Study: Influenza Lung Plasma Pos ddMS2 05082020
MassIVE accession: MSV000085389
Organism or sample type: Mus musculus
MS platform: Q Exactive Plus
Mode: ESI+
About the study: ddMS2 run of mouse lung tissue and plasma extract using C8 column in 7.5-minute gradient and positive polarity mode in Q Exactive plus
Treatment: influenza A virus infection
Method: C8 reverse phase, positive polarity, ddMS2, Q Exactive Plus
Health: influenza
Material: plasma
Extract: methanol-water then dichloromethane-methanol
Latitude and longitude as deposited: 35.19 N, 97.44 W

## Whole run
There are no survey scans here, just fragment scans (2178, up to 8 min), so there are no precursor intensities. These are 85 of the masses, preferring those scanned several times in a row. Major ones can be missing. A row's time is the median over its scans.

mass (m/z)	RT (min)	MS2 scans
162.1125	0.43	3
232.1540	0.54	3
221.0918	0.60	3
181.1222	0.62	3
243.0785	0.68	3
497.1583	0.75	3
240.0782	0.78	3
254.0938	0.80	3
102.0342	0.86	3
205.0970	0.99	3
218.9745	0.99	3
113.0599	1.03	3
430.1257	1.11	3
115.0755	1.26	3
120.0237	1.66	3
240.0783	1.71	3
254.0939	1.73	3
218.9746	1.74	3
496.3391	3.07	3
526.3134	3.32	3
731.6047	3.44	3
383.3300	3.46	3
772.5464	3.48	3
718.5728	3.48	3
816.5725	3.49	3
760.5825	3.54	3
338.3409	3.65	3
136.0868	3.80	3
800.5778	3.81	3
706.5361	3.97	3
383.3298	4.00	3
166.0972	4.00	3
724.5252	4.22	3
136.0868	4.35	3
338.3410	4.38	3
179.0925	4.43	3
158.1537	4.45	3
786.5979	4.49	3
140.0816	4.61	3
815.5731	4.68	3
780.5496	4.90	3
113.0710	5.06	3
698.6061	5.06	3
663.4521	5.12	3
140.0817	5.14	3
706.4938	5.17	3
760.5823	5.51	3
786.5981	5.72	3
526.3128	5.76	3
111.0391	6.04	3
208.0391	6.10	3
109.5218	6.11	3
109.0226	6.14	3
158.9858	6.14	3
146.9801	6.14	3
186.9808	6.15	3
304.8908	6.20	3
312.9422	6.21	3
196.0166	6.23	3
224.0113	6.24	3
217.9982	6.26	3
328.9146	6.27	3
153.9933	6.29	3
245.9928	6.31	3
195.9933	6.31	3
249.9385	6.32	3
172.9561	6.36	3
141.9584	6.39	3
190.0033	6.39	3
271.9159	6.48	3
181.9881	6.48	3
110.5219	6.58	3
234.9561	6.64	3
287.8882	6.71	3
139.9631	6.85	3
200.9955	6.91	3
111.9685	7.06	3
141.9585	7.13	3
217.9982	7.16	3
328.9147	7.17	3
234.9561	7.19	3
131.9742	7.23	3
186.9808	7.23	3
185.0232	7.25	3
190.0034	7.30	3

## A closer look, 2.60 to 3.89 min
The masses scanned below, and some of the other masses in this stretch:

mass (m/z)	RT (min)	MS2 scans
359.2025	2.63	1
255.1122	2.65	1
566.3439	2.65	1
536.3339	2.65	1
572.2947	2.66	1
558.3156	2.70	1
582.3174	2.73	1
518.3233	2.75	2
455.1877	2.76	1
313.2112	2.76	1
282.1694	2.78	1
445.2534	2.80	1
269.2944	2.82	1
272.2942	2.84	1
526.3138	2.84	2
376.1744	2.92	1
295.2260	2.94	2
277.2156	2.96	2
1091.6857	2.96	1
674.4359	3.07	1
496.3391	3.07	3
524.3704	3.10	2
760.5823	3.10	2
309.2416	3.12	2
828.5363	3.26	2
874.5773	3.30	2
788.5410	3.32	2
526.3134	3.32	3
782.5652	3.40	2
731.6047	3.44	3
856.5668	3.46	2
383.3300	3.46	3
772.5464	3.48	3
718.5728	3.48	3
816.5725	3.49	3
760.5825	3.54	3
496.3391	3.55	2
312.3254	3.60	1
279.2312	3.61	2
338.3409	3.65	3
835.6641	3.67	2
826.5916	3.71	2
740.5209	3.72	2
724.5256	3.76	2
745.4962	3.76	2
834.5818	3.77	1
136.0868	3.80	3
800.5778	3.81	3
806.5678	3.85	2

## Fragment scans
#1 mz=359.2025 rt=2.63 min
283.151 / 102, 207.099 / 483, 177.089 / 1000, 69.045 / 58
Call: Composition C14H27N6O5+; not identified further. Confidence 0.97. Likely class: Organonitrogen compounds.
Peaks: m/z 69.045 C3H5N2+ | m/z 207.099 C7H15N2O5+ | m/z 283.151 C11H19N6O3+

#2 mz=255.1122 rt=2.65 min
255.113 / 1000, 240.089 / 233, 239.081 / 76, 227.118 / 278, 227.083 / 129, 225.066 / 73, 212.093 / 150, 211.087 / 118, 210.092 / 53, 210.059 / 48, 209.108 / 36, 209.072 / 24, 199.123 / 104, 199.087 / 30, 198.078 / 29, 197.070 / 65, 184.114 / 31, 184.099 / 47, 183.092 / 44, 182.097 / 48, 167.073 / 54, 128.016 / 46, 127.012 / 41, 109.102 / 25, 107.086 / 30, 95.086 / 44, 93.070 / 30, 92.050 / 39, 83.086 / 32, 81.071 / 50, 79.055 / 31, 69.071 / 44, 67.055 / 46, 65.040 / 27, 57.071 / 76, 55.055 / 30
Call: Ion C15H15N2O2+, likely [M+H]+ of C15H14N2O2; structure open. Confidence 0.86.
Peaks: m/z 55.055 C4H7+ | m/z 57.071 C4H9+ | m/z 65.040 C5H5+ | m/z 67.055 C5H7+ | m/z 69.071 C5H9+ | m/z 79.055 C6H7+ | m/z 81.071 C6H9+ | m/z 92.050 C6H6N+ | m/z 93.070 C7H9+ | m/z 95.086 C7H11+ | m/z 107.086 C8H11+ | m/z 167.073 C12H9N+• | m/z 182.097 C13H12N+ | m/z 183.092 C12H11N2+ | m/z 199.087 C12H11N2O+ | m/z 199.123 C13H15N2+ | m/z 209.072 C13H9N2O+ | m/z 209.108 C14H13N2+ | m/z 210.092 C14H12NO+ | m/z 211.087 C13H11N2O+ | m/z 225.066 C13H9N2O2+ | m/z 227.083 C13H11N2O2+ | m/z 227.118 C14H15N2O+ | m/z 240.089 C14H12N2O2+• | m/z 255.113 C15H15N2O2+ (precursor)

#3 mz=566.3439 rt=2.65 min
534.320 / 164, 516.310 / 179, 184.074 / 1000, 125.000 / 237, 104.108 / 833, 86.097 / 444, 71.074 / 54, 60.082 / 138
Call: A weak lead: PC 19:1;O, C27H52NO9P, [M+H]+. Confidence 0.86.
Peaks: m/z 60.082 C3H10N+ | m/z 86.097 C5H12N+ | m/z 104.108 C5H14NO+ | m/z 125.000 C2H6O4P+ | m/z 184.074 C5H15NO4P+ | m/z 516.310 C26H47NO7P+ | m/z 534.320 C26H49NO8P+

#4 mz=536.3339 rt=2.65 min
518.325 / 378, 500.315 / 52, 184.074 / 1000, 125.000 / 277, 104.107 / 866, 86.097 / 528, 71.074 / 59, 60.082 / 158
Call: A weak lead: LPC 18:2;O, C26H50NO8P, [M+H]+. Confidence 0.94.
Peaks: m/z 60.082 C3H10N+ | m/z 86.097 C5H12N+ | m/z 104.107 C5H14NO+ | m/z 125.000 C2H6O4P+ | m/z 184.074 C5H15NO4P+ | m/z 500.315 C26H47NO6P+ | m/z 518.325 C26H49NO7P+

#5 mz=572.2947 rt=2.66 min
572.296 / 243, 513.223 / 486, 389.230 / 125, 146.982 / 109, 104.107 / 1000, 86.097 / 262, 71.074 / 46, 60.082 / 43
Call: Ion formula probably C26H48NNaO9P+. Confidence 0.56.
Peaks: m/z 60.082 C3H10N+ | m/z 86.097 C5H12N+ | m/z 104.107 C5H14NO+ | m/z 146.982 C2H5NaO4P+ | m/z 513.223 C23H39NaO9P+ | m/z 572.296 C26H48NNaO9P+ (precursor)

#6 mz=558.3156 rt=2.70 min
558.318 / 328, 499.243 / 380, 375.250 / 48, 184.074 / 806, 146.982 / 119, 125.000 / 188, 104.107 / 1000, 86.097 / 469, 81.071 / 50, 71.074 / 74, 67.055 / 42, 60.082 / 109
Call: Elutes with scan 4, and the two masses fit one molecule, C26H50NO8P, as [M+H]+ there and [M+Na]+ here. Going by this scan only: A weak lead: LPC 20:5;O, C28H48NO8P, [M+H]+. Confidence 0.65.
Peaks: m/z 60.082 C3H10N+ | m/z 67.055 C5H7+ | m/z 81.071 C6H9+ | m/z 86.097 C5H12N+ | m/z 104.107 C5H14NO+ | m/z 125.000 C2H6O4P+ | m/z 184.074 C5H15NO4P+ | m/z 558.318 C28H49NO8P+ (precursor)

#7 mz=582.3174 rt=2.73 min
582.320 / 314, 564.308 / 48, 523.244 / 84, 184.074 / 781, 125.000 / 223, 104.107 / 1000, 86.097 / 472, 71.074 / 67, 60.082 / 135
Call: Ion formula probably C30H49NO8P+. Confidence 0.76. Likely class: Glycerophospholipids.
Peaks: m/z 60.082 C3H10N+ | m/z 86.097 C5H12N+ | m/z 104.107 C5H14NO+ | m/z 125.000 C2H6O4P+ | m/z 184.074 C5H15NO4P+ | m/z 582.320 C30H49NO8P+ (precursor)

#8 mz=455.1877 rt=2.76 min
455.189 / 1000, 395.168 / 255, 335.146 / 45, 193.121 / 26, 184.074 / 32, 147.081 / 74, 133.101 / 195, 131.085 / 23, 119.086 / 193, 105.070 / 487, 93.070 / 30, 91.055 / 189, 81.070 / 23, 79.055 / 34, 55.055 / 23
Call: Ion C20H32NaO10+, likely [M+Na]+ of C20H32O10; structure open. Confidence 0.83.
Peaks: m/z 55.055 C4H7+ | m/z 79.055 C6H7+ | m/z 81.070 C6H9+ | m/z 91.055 C7H7+ | m/z 93.070 C7H9+ | m/z 105.070 C8H9+ | m/z 119.086 C9H11+ | m/z 131.085 C10H11+ | m/z 133.101 C10H13+ | m/z 147.081 C10H11O+ | m/z 193.121 C10H18NaO2+ | m/z 335.146 C16H24NaO6+ | m/z 395.168 C18H28NaO8+ | m/z 455.189 C20H32NaO10+ (precursor)

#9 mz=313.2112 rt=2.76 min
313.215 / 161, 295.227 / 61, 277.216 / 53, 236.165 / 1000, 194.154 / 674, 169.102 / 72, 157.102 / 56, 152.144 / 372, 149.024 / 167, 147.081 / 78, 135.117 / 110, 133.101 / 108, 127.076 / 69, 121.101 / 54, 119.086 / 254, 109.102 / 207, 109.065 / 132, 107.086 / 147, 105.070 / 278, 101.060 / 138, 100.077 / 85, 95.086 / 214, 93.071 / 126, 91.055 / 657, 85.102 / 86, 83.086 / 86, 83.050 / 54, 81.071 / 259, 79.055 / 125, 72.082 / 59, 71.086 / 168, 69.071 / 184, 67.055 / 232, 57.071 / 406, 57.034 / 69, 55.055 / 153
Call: Candidate ion formulas, none certain: C16H29N2O4+ 0.77. The first would be C16H28N2O4 as [M+H]+. If C16H29N2O4+: peaks explained: 236.165 C14H22NO2+, 194.154 C12H20NO+, 169.102 C13H13+, 157.102 C12H13+, 152.144 C10H18N+, 149.024 C8H5O3+, 147.081 C10H11O+, 135.117 C10H15+, 133.101 C10H13+, 127.076 C7H11O2+, 121.101 C9H13+, 119.086 C9H11+, 109.102 C8H13+, 109.065 C7H9O+, 107.086 C8H11+, 105.070 C8H9+, 101.060 C5H9O2+, 100.077 C5H10NO+, 95.086 C7H11+, 93.071 C7H9+, 91.055 C7H7+, 85.102 C6H13+, 83.086 C6H11+, 83.050 C5H7O+, 81.071 C6H9+, 79.055 C6H7+, 72.082 C4H10N+, 71.086 C5H11+, 69.071 C5H9+, 67.055 C5H7+, 57.071 C4H9+, 57.034 C3H5O+, 55.055 C4H7+.

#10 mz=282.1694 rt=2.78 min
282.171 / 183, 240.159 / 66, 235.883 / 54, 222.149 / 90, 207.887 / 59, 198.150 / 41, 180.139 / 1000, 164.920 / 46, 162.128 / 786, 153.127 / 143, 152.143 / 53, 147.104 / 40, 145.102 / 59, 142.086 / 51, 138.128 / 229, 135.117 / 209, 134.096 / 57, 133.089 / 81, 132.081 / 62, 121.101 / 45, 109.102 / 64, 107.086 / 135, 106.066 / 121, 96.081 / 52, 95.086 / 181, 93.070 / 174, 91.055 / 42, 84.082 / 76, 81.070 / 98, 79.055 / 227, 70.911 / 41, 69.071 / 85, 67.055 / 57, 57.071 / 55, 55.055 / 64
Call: Ion C15H24NO4+, likely [M+H]+ of C15H23NO4; structure open. Confidence 0.77. Likely class: Carboxylic acids and derivatives.
Peaks: m/z 55.055 C4H7+ | m/z 57.071 C4H9+ | m/z 67.055 C5H7+ | m/z 69.071 C5H9+ | m/z 79.055 C6H7+ | m/z 81.070 C6H9+ | m/z 84.082 C5H10N+ | m/z 91.055 C7H7+ | m/z 93.070 C7H9+ | m/z 95.086 C7H11+ | m/z 96.081 C6H10N+ | m/z 106.066 C7H8N+ | m/z 107.086 C8H11+ | m/z 109.102 C8H13+ | m/z 121.101 C9H13+ | m/z 132.081 C9H10N+ | m/z 134.096 C9H12N+ | m/z 135.117 C10H15+ | m/z 138.128 C9H16N+ | m/z 142.086 C7H12NO2+ | m/z 145.102 C11H13+ | m/z 152.143 C10H18N+ | m/z 153.127 C10H17O+ | m/z 162.128 C11H16N+ | m/z 180.139 C11H18NO+ | m/z 198.150 C11H20NO2+ | m/z 222.149 C13H20NO2+ | m/z 282.171 C15H24NO4+ (precursor)

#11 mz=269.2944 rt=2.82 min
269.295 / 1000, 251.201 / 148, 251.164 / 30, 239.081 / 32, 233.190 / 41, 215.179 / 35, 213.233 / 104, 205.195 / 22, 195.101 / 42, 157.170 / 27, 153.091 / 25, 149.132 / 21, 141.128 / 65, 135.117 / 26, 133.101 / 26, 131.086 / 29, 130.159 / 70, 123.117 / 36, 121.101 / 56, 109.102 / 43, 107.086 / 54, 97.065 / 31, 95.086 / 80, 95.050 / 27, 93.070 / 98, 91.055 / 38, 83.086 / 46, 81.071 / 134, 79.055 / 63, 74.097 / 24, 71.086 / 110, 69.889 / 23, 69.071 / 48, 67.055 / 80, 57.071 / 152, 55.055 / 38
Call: Losses from the precursor: C4H8 to 213.233. Low-mass fragments fit 157.170 C9H21N2+, 130.159 C8H20N+, 83.086 C6H11+, 74.097 C4H12N+, 71.086 C5H11+, 69.071 C5H9+, 67.055 C5H7+, 57.071 C4H9+, 55.055 C4H7+.

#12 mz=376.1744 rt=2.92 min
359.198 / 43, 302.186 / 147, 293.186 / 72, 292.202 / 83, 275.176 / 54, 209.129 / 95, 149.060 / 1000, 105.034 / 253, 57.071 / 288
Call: [M+NH4]+ of C20H22O6, probably Triethylene glycol dibenzoate, O=C(OCCOCCOCCOC(=O)c1ccccc1)c1ccccc1. Confidence 0.79. Likely class: Benzene and substituted derivatives.
Candidates for C20H22O6 [M+NH4]+, with the chance of each: Triethylene glycol dibenzoate, O=C(OCCOCCOCCOC(=O)c1ccccc1)c1ccccc1: 0.79 | other: 0.21
Peaks: m/z 57.071 C4H9+ | m/z 105.034 C7H5O+ benzoyl | m/z 149.060 C9H9O2+ (piece *CCOC(=O)c1ccccc1)

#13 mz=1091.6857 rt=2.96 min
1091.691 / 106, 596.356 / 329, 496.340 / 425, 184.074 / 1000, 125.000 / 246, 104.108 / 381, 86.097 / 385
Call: Low-mass fragments fit 104.108 C5H14NO+, 86.097 C5H12N+.

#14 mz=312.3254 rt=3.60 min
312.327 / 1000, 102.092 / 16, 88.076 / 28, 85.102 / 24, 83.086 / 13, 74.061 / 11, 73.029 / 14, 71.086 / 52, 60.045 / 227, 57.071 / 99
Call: Tentatively N-octadecylacetamide, CCCCCCCCCCCCCCCCCCNC(C)=O or a related isomer (C20H41NO, [M+H]+). Confidence 0.67.
Peaks: m/z 57.071 C4H9+ | m/z 60.045 C2H6NO+ | m/z 71.086 C5H11+ | m/z 74.061 C3H8NO+ | m/z 83.086 C6H11+ | m/z 85.102 C6H13+ | m/z 88.076 C4H10NO+ | m/z 102.092 C5H12NO+ | m/z 312.327 C20H42NO+ (precursor)

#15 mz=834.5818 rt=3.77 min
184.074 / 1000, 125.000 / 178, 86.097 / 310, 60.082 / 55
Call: A weak lead: PC 36:2;O3, C44H84NO11P, [M+H]+. Confidence 0.53.
Peaks: m/z 60.082 C3H10N+ | m/z 86.097 C5H12N+ | m/z 125.000 C2H6O4P+ | m/z 184.074 C5H15NO4P+

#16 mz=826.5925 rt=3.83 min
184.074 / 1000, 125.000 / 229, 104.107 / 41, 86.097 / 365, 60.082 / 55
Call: Ion C46H85NO9P+, likely [M+H]+ of C46H84NO9P; structure open. Confidence 0.87. Likely class: Glycerophospholipids.
Peaks: m/z 60.082 C3H10N+ | m/z 86.097 C5H12N+ | m/z 104.107 C5H14NO+ | m/z 125.000 C2H6O4P+ | m/z 184.074 C5H15NO4P+

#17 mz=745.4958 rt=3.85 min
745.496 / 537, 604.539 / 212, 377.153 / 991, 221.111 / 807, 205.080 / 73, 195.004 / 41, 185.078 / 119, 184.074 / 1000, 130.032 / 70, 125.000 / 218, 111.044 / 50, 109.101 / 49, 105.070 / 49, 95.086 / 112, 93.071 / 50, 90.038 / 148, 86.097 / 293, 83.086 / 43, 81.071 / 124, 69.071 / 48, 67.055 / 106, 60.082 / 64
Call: Low-mass fragments fit 95.086 C7H11+, 86.097 C5H12N+, 81.071 C6H9+, 67.055 C5H7+, 60.082 C3H10N+.

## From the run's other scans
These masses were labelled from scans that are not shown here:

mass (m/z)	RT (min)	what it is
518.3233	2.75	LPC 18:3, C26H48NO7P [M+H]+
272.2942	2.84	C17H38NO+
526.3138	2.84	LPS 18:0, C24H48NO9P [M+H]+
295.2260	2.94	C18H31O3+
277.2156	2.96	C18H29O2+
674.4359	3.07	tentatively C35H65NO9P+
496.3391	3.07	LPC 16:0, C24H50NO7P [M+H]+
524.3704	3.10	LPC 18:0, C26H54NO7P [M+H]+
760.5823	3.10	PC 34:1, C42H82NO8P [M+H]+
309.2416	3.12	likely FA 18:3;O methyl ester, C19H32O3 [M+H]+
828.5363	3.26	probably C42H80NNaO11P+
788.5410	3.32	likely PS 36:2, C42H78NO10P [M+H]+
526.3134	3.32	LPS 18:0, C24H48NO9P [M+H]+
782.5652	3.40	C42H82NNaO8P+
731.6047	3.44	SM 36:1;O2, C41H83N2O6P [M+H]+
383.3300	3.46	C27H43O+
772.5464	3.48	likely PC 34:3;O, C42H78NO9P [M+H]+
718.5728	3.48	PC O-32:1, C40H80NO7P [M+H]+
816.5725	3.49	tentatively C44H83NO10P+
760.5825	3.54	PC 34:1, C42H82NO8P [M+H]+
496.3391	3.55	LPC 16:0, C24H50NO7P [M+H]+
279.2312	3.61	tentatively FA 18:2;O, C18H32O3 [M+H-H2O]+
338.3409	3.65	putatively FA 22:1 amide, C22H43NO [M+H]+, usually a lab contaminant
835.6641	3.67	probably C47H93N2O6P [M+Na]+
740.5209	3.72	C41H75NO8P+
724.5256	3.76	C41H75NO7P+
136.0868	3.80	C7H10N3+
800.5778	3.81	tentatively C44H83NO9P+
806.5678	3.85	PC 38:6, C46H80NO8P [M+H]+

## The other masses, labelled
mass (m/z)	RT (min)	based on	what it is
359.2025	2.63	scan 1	C14H27N6O5+
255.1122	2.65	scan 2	probably C15H14N2O2 [M+H]+
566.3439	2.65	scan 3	tentatively PC 19:1;O, C27H52NO9P [M+H]+
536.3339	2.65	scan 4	tentatively LPC 18:2;O, C26H50NO8P [M+H]+
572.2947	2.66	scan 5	tentatively C26H48NNaO9P+
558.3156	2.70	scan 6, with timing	tentatively LPC 20:5;O, C28H48NO8P [M+H]+, though it may just be [M+Na]+ of the molecule that gives 536.3339 (tentatively LPC 18:2;O)
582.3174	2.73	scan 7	tentatively C30H49NO8P+
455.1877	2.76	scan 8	probably C20H32O10 [M+Na]+
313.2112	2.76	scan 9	unknown
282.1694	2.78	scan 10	probably C15H23NO4 [M+H]+
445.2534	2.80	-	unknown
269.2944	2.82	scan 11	unknown
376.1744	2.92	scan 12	likely Triethylene glycol dibenzoate, C20H22O6 [M+NH4]+, usually a lab contaminant
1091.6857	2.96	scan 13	unknown
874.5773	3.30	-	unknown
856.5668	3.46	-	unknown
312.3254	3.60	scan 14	tentatively N-octadecylacetamide or an isomer, C20H41NO [M+H]+
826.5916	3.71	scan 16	probably C46H84NO9P [M+H]+
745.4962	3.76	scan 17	unknown
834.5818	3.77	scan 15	tentatively PC 36:2;O3, C44H84NO11P [M+H]+